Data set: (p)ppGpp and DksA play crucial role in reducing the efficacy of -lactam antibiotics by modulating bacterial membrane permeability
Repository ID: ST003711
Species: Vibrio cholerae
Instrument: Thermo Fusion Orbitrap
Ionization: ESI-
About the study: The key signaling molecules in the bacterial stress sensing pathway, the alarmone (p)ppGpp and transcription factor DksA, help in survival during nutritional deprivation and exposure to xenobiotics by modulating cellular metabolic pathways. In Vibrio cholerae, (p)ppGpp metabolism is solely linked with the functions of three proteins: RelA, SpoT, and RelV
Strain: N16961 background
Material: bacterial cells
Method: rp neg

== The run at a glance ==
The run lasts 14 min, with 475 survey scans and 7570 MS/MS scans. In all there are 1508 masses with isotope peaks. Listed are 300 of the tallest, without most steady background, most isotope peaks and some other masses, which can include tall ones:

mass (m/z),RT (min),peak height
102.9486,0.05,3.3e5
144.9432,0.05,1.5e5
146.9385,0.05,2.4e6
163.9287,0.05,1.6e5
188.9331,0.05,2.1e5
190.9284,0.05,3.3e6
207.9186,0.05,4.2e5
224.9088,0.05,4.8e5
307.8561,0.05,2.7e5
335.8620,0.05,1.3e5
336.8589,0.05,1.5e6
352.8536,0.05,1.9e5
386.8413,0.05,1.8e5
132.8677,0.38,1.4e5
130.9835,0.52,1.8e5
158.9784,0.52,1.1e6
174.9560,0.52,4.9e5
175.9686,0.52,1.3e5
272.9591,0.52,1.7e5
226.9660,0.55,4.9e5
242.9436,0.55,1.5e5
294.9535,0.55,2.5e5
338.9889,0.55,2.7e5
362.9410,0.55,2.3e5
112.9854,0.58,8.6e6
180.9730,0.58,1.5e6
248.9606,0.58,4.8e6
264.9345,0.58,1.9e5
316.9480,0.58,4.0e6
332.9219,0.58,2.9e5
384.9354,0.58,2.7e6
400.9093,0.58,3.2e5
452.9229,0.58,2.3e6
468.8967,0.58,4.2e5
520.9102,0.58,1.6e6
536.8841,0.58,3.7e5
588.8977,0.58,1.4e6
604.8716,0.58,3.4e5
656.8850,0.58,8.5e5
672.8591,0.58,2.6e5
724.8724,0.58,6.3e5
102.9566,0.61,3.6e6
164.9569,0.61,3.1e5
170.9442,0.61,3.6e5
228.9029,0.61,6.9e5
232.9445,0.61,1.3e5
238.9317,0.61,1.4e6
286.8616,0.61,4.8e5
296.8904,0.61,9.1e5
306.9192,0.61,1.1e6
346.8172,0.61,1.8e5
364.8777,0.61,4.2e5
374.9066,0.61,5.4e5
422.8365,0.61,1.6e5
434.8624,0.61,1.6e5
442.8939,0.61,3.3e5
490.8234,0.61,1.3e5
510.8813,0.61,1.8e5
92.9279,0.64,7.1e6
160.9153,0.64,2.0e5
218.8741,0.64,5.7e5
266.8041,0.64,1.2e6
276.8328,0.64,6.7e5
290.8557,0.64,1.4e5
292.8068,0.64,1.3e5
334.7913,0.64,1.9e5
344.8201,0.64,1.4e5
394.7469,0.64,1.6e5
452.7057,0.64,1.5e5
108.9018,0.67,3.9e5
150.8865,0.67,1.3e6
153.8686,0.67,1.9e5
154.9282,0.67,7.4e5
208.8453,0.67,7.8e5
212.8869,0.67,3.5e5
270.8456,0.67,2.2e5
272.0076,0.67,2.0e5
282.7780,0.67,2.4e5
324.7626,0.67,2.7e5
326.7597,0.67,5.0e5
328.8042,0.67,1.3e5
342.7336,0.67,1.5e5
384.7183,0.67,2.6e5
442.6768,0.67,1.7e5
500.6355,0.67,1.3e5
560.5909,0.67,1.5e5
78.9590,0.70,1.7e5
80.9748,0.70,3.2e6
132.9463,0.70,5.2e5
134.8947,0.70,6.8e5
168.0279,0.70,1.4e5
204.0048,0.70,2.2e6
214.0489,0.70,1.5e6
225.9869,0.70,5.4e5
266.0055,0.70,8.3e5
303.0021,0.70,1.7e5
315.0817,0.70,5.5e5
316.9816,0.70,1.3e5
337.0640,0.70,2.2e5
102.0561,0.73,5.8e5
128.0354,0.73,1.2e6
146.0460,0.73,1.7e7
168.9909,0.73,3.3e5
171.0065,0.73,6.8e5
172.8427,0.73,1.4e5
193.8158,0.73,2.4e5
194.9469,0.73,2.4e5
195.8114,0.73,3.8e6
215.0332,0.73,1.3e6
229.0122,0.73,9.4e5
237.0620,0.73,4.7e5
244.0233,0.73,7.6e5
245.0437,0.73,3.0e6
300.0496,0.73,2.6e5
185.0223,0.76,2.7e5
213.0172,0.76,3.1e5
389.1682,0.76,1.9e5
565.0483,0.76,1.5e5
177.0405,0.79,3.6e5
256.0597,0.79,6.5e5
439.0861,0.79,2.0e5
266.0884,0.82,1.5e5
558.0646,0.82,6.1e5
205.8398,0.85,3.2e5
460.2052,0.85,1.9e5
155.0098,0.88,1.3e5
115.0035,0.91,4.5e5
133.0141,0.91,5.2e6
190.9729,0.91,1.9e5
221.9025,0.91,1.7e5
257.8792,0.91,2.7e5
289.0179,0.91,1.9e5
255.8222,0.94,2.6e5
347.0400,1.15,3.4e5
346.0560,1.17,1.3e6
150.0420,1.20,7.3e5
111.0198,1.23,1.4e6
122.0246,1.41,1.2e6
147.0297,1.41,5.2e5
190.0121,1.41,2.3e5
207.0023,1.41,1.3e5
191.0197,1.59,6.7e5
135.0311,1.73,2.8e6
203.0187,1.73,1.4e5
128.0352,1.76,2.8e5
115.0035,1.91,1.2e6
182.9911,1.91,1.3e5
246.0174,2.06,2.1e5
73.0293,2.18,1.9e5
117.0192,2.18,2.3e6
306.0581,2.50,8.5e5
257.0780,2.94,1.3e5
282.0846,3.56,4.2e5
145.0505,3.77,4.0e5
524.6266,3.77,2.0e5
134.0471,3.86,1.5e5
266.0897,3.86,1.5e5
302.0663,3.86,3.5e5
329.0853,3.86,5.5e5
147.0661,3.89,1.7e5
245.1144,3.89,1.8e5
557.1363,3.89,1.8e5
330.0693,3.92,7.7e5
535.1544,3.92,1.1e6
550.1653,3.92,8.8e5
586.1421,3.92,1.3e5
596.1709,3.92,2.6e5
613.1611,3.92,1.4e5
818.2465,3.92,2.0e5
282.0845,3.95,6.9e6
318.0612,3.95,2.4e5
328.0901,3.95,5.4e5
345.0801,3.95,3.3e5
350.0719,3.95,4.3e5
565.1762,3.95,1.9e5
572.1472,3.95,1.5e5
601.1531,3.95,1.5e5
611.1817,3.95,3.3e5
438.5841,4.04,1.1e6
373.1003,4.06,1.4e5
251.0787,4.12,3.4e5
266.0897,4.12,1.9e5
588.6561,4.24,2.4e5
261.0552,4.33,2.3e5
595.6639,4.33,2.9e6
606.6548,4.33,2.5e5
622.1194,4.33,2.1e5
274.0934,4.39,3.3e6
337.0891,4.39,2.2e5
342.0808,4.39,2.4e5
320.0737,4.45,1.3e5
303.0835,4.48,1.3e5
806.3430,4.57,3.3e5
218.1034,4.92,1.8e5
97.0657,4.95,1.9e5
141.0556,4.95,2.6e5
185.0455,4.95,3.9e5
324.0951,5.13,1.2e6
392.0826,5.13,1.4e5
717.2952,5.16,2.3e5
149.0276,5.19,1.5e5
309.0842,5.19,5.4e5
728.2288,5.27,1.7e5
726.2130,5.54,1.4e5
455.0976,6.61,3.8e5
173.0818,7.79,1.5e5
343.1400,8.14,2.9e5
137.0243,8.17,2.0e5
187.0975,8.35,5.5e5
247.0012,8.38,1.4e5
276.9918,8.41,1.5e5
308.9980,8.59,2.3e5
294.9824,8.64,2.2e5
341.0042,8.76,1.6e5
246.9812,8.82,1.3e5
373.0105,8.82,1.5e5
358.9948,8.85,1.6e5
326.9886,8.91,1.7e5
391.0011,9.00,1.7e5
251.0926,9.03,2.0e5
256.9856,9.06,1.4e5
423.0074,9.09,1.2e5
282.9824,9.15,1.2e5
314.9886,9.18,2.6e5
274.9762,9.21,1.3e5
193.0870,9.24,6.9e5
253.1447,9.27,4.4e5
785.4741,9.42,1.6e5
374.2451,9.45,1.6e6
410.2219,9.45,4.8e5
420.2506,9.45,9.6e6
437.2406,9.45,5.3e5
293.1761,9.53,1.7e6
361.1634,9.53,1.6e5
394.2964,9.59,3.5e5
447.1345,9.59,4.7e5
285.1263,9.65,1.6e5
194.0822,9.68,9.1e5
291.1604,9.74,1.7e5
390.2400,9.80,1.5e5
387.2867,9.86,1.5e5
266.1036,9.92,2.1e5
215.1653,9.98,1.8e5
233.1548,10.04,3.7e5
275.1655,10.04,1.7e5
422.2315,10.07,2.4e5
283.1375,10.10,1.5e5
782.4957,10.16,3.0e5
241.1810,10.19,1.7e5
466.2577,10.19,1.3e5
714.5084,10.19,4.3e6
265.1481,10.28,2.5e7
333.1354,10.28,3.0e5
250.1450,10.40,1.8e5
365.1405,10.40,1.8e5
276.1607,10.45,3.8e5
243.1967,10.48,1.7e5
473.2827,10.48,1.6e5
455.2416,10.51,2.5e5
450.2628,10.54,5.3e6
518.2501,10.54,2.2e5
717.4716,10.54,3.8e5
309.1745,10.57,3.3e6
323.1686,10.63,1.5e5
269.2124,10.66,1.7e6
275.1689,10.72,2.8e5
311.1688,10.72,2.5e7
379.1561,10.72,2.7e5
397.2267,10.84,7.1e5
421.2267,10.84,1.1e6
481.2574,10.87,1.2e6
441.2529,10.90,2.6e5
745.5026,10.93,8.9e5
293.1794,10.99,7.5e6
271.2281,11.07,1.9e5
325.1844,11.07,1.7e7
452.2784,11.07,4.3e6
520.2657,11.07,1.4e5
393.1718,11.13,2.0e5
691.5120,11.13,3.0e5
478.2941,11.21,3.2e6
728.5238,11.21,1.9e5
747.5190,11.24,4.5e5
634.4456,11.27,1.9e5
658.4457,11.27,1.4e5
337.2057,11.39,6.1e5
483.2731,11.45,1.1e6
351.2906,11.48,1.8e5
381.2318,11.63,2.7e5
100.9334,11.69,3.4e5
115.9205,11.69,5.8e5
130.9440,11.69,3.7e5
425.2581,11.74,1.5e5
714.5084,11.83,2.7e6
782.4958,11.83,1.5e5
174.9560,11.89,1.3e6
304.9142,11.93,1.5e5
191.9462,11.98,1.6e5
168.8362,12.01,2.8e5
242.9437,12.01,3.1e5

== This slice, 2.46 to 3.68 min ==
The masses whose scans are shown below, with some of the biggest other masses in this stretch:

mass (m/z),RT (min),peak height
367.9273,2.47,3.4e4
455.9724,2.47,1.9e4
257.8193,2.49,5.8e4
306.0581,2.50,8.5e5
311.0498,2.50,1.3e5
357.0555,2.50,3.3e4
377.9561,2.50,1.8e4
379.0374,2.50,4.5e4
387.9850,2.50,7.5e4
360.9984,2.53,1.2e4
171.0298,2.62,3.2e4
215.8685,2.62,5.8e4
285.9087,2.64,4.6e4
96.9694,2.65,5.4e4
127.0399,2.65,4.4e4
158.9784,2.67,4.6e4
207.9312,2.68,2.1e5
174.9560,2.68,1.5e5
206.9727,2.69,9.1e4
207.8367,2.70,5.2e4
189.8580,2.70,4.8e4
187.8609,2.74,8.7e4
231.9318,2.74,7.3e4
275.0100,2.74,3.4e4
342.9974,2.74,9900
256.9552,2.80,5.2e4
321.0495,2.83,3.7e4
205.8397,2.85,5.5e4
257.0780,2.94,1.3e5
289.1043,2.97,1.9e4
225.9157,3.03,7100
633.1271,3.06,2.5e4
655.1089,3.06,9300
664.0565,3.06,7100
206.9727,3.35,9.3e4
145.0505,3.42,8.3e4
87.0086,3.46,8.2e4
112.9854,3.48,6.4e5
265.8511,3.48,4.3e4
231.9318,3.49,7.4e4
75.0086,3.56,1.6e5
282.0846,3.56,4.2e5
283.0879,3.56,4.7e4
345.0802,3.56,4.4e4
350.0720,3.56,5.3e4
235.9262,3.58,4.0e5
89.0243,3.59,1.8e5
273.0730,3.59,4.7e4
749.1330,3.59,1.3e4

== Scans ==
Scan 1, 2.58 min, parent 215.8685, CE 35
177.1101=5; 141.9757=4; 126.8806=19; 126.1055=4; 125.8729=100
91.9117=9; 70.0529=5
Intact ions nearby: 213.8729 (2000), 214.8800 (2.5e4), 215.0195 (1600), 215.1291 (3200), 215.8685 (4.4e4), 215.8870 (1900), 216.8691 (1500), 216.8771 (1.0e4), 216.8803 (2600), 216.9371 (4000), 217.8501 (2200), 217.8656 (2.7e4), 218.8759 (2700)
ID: Likely inorganic or metal-containing ion.

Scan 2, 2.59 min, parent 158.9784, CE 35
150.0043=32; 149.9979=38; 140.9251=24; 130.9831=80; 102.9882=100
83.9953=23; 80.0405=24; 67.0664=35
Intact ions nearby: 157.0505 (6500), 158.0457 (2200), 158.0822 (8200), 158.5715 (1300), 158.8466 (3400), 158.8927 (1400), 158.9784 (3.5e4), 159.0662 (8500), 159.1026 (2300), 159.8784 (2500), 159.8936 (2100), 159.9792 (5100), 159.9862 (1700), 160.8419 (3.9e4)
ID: Reads as magnesium adduct ion (MgC3H3O6-). A better scan would help confirm this.

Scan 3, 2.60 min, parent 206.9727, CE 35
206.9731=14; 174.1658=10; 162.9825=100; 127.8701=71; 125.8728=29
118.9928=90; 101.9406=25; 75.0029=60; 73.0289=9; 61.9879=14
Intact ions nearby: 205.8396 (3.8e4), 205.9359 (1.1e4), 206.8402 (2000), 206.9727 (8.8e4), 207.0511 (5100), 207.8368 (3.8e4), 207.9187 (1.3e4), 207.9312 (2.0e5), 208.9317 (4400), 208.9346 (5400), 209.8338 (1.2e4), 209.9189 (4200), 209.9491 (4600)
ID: Likely inorganic or metal-containing ion.

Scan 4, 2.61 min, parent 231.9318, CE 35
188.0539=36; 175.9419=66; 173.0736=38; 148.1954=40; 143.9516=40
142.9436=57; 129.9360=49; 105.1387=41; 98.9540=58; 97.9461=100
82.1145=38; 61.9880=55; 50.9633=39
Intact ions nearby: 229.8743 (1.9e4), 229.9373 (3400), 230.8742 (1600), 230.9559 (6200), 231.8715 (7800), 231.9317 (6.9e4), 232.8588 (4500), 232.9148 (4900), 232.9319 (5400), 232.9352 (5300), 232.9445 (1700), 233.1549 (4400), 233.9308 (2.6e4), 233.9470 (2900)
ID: Likely inorganic or metal-containing ion.

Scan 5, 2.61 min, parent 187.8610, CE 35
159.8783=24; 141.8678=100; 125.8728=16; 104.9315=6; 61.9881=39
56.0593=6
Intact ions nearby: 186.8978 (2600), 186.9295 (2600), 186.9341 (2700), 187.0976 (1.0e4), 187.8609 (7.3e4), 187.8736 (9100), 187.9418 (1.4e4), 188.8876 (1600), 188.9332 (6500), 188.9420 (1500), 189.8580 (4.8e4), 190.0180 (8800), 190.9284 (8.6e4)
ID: Likely inorganic or metal-containing ion.

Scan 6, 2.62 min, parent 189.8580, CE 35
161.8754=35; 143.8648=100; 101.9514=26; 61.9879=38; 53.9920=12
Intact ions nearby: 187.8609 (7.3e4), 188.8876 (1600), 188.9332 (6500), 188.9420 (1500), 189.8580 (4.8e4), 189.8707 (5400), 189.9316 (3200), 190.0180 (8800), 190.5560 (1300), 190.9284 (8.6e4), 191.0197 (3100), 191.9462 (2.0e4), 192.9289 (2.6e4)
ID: Likely inorganic or metal-containing ion.

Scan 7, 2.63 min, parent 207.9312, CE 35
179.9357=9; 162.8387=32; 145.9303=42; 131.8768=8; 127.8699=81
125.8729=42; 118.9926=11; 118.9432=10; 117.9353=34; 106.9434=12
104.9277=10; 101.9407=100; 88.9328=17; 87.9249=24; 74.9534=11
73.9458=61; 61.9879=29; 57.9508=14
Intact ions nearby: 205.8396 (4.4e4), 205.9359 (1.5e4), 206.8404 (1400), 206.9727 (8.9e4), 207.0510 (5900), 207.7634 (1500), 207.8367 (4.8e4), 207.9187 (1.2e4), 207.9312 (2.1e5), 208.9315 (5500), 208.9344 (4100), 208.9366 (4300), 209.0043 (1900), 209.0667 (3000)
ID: Likely inorganic or metal-containing ion.

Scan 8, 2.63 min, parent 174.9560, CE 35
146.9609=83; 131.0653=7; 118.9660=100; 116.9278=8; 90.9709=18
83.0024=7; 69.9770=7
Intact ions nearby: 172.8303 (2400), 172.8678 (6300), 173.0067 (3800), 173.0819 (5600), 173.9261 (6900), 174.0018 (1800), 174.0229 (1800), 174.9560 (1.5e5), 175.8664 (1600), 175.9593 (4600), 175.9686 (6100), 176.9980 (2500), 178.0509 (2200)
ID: Reads as calcium adduct ion (CaC3H3O6-).

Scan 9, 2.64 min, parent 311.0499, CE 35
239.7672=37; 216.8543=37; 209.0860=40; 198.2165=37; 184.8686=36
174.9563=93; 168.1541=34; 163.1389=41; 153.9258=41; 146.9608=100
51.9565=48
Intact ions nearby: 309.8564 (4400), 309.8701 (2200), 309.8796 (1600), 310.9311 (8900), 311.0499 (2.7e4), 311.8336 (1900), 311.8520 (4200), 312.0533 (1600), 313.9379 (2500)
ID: Composition C10H12N2NaO8-; not identified further. This ion alone may not settle the call. Much of the strong signal is not assigned to this ion.

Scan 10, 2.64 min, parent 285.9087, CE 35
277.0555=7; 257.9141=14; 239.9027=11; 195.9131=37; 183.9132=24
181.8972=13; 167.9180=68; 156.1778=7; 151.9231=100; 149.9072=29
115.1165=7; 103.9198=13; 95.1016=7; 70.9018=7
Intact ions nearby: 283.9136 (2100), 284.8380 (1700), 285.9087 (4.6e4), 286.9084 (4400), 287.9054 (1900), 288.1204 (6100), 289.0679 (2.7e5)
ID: Likely inorganic or metal-containing ion.

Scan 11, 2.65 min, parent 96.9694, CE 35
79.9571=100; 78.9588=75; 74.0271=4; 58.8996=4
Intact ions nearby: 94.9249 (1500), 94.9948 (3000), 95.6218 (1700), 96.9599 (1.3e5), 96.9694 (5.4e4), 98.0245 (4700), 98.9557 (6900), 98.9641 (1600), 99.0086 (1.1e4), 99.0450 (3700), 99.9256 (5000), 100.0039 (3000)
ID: Likely inorganic or metal-containing ion. The spectrum may be mixed.

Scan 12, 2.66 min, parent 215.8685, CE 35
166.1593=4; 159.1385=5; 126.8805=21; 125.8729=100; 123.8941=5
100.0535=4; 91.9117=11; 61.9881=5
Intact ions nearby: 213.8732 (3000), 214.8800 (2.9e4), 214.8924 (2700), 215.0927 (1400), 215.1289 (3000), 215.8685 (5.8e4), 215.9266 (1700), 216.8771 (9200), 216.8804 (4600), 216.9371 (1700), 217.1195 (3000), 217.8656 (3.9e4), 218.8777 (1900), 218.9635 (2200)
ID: Likely inorganic or metal-containing ion.

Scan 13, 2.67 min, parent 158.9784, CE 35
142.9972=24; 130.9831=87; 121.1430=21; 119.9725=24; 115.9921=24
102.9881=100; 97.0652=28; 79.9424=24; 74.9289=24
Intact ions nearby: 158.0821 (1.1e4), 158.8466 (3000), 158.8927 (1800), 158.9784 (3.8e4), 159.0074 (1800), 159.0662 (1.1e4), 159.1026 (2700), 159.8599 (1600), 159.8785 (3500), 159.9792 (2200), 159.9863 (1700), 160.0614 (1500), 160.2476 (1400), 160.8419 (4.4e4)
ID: Reads as magnesium adduct ion (MgC3H3O6-). A better scan would help confirm this.

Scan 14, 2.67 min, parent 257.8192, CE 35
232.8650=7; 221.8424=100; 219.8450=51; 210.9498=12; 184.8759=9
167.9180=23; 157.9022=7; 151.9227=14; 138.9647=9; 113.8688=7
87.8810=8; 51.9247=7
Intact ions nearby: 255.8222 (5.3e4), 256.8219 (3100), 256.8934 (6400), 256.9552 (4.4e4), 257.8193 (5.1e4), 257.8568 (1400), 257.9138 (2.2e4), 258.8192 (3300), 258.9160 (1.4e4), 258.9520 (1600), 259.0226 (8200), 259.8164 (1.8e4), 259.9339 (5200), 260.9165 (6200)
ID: Likely inorganic or metal-containing ion.

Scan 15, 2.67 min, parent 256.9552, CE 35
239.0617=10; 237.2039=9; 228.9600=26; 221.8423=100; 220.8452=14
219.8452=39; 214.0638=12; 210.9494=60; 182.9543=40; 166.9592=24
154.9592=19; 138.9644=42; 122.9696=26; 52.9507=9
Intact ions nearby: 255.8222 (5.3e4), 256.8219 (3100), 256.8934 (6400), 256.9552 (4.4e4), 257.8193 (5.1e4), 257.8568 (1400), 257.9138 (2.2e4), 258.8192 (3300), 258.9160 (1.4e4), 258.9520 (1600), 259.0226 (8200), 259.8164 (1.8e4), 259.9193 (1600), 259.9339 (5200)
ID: Likely inorganic or metal-containing ion.

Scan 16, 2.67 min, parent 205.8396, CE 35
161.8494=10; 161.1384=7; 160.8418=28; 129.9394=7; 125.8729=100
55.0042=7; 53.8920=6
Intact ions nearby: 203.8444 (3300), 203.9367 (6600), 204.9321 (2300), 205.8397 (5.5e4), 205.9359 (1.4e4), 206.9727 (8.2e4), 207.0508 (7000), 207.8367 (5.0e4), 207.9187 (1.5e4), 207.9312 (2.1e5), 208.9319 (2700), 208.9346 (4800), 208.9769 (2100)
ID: Likely inorganic or metal-containing ion.

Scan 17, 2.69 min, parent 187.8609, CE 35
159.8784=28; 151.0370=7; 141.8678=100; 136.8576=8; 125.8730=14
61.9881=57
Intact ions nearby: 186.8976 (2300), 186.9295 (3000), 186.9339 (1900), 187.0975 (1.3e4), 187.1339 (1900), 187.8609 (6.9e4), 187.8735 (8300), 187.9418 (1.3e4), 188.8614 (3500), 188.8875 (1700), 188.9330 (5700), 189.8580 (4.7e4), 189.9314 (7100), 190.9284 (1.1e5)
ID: Likely inorganic or metal-containing ion. A better scan would help confirm this.

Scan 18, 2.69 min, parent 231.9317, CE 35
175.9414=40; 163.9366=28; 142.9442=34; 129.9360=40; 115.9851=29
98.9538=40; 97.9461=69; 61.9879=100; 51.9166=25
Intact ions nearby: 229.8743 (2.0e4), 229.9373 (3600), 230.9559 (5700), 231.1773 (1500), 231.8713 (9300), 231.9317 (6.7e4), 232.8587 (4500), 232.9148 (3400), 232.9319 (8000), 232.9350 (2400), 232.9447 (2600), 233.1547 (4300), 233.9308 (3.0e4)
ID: Likely inorganic or metal-containing ion.

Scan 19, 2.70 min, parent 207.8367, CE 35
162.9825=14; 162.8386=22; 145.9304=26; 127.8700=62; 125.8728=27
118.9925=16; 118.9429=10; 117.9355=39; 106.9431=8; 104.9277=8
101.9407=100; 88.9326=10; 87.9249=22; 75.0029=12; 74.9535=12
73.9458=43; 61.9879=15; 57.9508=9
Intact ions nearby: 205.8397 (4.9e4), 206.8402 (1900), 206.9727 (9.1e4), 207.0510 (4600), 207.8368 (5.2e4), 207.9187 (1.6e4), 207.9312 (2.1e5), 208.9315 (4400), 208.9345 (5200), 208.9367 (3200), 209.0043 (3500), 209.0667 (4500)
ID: Likely inorganic or metal-containing ion. The spectrum may be mixed.

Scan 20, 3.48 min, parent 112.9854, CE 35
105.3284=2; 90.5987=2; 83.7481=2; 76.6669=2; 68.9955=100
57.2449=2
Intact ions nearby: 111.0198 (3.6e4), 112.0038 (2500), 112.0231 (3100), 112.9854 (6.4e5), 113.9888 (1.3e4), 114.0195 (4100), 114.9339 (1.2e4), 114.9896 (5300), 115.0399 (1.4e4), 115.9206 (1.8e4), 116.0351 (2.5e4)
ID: [M-H]- of C2HF3O2, probably Trifluoroacetic acid, O=C(O)C(F)(F)F. Likely class: Carboxylic acids and derivatives. A better scan would help confirm this.
Peaks:
- 68.9955 CF3- (loss of CO2)
Possible structures for C2HF3O2 [M-H]- (probability):
- Trifluoroacetic acid, O=C(O)C(F)(F)F: 0.77
- not listed: 0.23

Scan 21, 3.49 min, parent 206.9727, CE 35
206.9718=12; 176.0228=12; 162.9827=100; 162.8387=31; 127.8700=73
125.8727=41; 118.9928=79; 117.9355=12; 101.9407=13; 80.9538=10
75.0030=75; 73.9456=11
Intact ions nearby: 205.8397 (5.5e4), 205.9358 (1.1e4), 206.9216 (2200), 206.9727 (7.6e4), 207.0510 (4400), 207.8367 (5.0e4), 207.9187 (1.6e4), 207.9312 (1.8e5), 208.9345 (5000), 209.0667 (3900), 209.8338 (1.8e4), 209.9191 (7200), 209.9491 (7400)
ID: Likely inorganic or metal-containing ion.

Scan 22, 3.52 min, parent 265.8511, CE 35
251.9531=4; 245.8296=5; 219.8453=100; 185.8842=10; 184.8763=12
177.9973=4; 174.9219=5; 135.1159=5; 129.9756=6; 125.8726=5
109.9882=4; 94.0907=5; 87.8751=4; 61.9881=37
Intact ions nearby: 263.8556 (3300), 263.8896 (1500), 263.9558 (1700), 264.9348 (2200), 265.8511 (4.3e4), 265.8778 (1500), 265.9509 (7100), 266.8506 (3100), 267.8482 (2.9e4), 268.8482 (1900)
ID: Likely inorganic or metal-containing ion.

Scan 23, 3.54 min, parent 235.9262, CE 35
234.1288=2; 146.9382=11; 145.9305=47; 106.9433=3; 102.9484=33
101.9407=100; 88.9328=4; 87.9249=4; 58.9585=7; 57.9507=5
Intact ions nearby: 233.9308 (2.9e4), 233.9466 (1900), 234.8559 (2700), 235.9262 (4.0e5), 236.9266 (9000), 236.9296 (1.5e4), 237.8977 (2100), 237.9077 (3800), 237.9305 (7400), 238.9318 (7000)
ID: Likely inorganic or metal-containing ion.

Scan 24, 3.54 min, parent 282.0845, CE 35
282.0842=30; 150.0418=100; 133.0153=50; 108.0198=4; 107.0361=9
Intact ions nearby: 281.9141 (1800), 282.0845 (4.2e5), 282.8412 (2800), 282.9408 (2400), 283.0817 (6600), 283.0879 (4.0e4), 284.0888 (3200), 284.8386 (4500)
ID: Guanosine, C10H13N5O5, [M-H]-, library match (level 2). SMILES c1(N)nc(=O)c2ncn(C3OC(CO)C(O)C3O)c2[nH]1 Regioisomers cannot be ruled out by MS2. Class: Purine nucleosides.
Peaks:
- 282.0842 C10H12N5O5- (precursor)
- 150.0418 C5H4N5O-
- 108.0198 C4H2N3O-
- 107.0361 C4H3N4-

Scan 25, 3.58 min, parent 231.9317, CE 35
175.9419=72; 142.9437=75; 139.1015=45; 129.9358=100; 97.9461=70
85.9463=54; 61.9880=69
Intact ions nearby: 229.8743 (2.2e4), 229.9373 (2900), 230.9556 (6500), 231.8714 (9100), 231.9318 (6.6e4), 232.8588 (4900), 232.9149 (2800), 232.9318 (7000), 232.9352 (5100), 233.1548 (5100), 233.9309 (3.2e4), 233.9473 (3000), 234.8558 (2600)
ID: Likely inorganic or metal-containing ion.

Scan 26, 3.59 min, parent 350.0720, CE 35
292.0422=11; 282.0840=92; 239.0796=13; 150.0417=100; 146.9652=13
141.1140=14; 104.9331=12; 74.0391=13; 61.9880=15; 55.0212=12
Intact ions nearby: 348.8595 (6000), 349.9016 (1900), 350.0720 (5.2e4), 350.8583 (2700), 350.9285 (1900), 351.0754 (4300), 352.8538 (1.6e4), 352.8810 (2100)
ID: Appears at about the same time as scan 24, and together they fit one molecule, C10H13N5O5, as [M-H]- there and [M-H+HCOONa]- here. The ion is then C11H13N5NaO7-.
Peaks:
- 292.0422 C9H9N4NaO6-•
- 282.0840 C10H12N5O5- (loss of CHNaO2)
- 150.0417 C5H4N5O-

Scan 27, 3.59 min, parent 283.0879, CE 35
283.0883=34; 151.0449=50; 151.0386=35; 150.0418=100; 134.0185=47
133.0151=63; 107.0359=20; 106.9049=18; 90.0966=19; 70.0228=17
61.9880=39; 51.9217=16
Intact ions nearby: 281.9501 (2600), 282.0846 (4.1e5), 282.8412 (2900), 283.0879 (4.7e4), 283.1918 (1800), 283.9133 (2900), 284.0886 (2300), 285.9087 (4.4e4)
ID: Composition C10H12N5O5-; not identified further. The selected precursor is its M+1 isotope peak.

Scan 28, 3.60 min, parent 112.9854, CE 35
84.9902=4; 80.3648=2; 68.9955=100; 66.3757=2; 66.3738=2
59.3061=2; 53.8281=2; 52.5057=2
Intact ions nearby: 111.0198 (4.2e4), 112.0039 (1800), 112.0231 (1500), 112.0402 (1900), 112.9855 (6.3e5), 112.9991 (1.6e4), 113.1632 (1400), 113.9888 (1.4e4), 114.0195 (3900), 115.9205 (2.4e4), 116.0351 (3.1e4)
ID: [M-H]- of C2HF3O2, probably Trifluoroacetic acid, O=C(O)C(F)(F)F. Likely class: Carboxylic acids and derivatives.
Peaks:
- 68.9955 CF3- (loss of CO2)
Possible structures for C2HF3O2 [M-H]- (probability):
- Trifluoroacetic acid, O=C(O)C(F)(F)F: 0.81
- not listed: 0.19

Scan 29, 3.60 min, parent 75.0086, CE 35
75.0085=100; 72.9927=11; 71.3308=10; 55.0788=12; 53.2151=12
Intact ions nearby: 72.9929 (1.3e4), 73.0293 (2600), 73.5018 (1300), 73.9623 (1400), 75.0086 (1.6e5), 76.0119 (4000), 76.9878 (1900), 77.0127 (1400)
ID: Composition C2H3O3-; not identified further. A better scan would help confirm this.

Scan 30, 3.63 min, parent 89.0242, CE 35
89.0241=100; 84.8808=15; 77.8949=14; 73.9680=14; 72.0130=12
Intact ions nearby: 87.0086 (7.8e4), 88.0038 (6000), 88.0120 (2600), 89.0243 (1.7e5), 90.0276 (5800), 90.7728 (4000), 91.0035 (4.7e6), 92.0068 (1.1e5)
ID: Tentative composition C3H5O3-. Possibly formed in the source.

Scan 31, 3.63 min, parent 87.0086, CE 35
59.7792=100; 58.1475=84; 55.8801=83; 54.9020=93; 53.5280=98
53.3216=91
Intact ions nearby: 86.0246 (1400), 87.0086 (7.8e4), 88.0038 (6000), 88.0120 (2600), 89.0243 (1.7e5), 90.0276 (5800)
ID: Tentative composition C3H3O3-. Possibly formed in the source. Much of the strong signal is not assigned to this ion.

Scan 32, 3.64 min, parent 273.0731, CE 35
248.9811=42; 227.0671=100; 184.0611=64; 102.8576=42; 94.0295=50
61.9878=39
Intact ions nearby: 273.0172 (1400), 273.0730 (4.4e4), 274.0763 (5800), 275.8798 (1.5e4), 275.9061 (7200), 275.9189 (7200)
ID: Composition C10H13N2O7-; not identified further.
Peaks:
- 227.0671 C9H11N2O5- (loss of CH2O2)
- 184.0611 C8H10NO4- (loss of C2H3NO3)
- 94.0295 C5H4NO-

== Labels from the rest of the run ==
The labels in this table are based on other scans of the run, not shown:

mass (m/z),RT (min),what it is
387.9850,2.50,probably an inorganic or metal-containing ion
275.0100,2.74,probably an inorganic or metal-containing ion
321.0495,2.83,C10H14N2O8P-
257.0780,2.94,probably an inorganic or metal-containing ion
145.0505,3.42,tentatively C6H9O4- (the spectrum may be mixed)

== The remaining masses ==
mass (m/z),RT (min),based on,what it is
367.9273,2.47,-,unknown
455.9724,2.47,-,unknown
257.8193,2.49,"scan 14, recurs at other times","probably an inorganic or metal-containing ion (perhaps background, or a peak's tail)"
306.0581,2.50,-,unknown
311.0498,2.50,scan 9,probably C10H12N2NaO8- (the spectrum may be mixed)
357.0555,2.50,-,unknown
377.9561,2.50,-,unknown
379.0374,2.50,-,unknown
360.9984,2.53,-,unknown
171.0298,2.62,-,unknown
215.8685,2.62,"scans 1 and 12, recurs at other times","probably an inorganic or metal-containing ion (perhaps background, or a peak's tail)"
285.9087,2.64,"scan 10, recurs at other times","probably an inorganic or metal-containing ion (perhaps background, or a peak's tail)"
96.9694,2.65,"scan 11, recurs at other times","probably an inorganic or metal-containing ion (perhaps background, or a peak's tail)"
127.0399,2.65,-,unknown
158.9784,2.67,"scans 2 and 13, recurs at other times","probably a magnesium adduct ion (perhaps background, or a peak's tail)"
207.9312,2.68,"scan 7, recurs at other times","probably an inorganic or metal-containing ion (perhaps background, or a peak's tail)"
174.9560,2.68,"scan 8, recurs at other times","probably a calcium adduct ion (perhaps background, or a peak's tail)"
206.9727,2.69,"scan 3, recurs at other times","probably an inorganic or metal-containing ion (perhaps background, or a peak's tail)"
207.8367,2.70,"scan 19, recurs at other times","probably an inorganic or metal-containing ion (perhaps background, or a peak's tail)"
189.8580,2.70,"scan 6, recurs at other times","probably an inorganic or metal-containing ion (perhaps background, or a peak's tail)"
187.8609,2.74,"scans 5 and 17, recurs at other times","probably an inorganic or metal-containing ion (perhaps background, or a peak's tail)"
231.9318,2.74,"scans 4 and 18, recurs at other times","probably an inorganic or metal-containing ion (perhaps background, or a peak's tail)"
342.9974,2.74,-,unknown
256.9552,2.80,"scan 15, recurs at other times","probably an inorganic or metal-containing ion (perhaps background, or a peak's tail)"
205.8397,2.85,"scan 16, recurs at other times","probably an inorganic or metal-containing ion (perhaps background, or a peak's tail)"
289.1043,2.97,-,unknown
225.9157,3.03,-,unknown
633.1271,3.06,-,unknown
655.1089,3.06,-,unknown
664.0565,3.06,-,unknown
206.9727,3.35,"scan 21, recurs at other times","probably an inorganic or metal-containing ion (perhaps background, or a peak's tail)"
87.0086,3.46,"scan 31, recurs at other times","tentatively C3H3O3- (the spectrum may be mixed) (perhaps background, or a peak's tail)"
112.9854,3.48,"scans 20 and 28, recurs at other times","likely Trifluoroacetic acid, C2HF3O2 [M-H]-, usually a lab contaminant (perhaps background, or a peak's tail)"
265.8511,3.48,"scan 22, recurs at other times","probably an inorganic or metal-containing ion (perhaps background, or a peak's tail)"
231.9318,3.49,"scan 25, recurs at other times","probably an inorganic or metal-containing ion (perhaps background, or a peak's tail)"
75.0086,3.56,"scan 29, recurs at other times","probably C2H3O3- (perhaps background, or a peak's tail)"
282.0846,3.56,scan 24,"putatively Guanosine, C10H13N5O5 [M-H]-"
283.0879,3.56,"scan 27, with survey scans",probably an isotope peak of 282.0846
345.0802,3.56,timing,probably [M+NO3]- of the molecule that gives 282.0846 (putatively Guanosine)
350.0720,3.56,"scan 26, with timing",probably [M-H+HCOONa]- of the molecule that gives 282.0846 (putatively Guanosine)
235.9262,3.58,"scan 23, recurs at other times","probably an inorganic or metal-containing ion (perhaps background, or a peak's tail)"
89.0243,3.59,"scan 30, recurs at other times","tentatively C3H5O3- (perhaps background, or a peak's tail)"
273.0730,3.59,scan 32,C10H13N2O7-
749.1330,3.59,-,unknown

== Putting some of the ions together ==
- At 3.56 min, 3 masses probably come from one molecule, putatively Guanosine (C10H13N5O5): 282.0846 [M-H]-, 345.0802 [M+NO3]- and 350.0720 [M-H+HCOONa]-.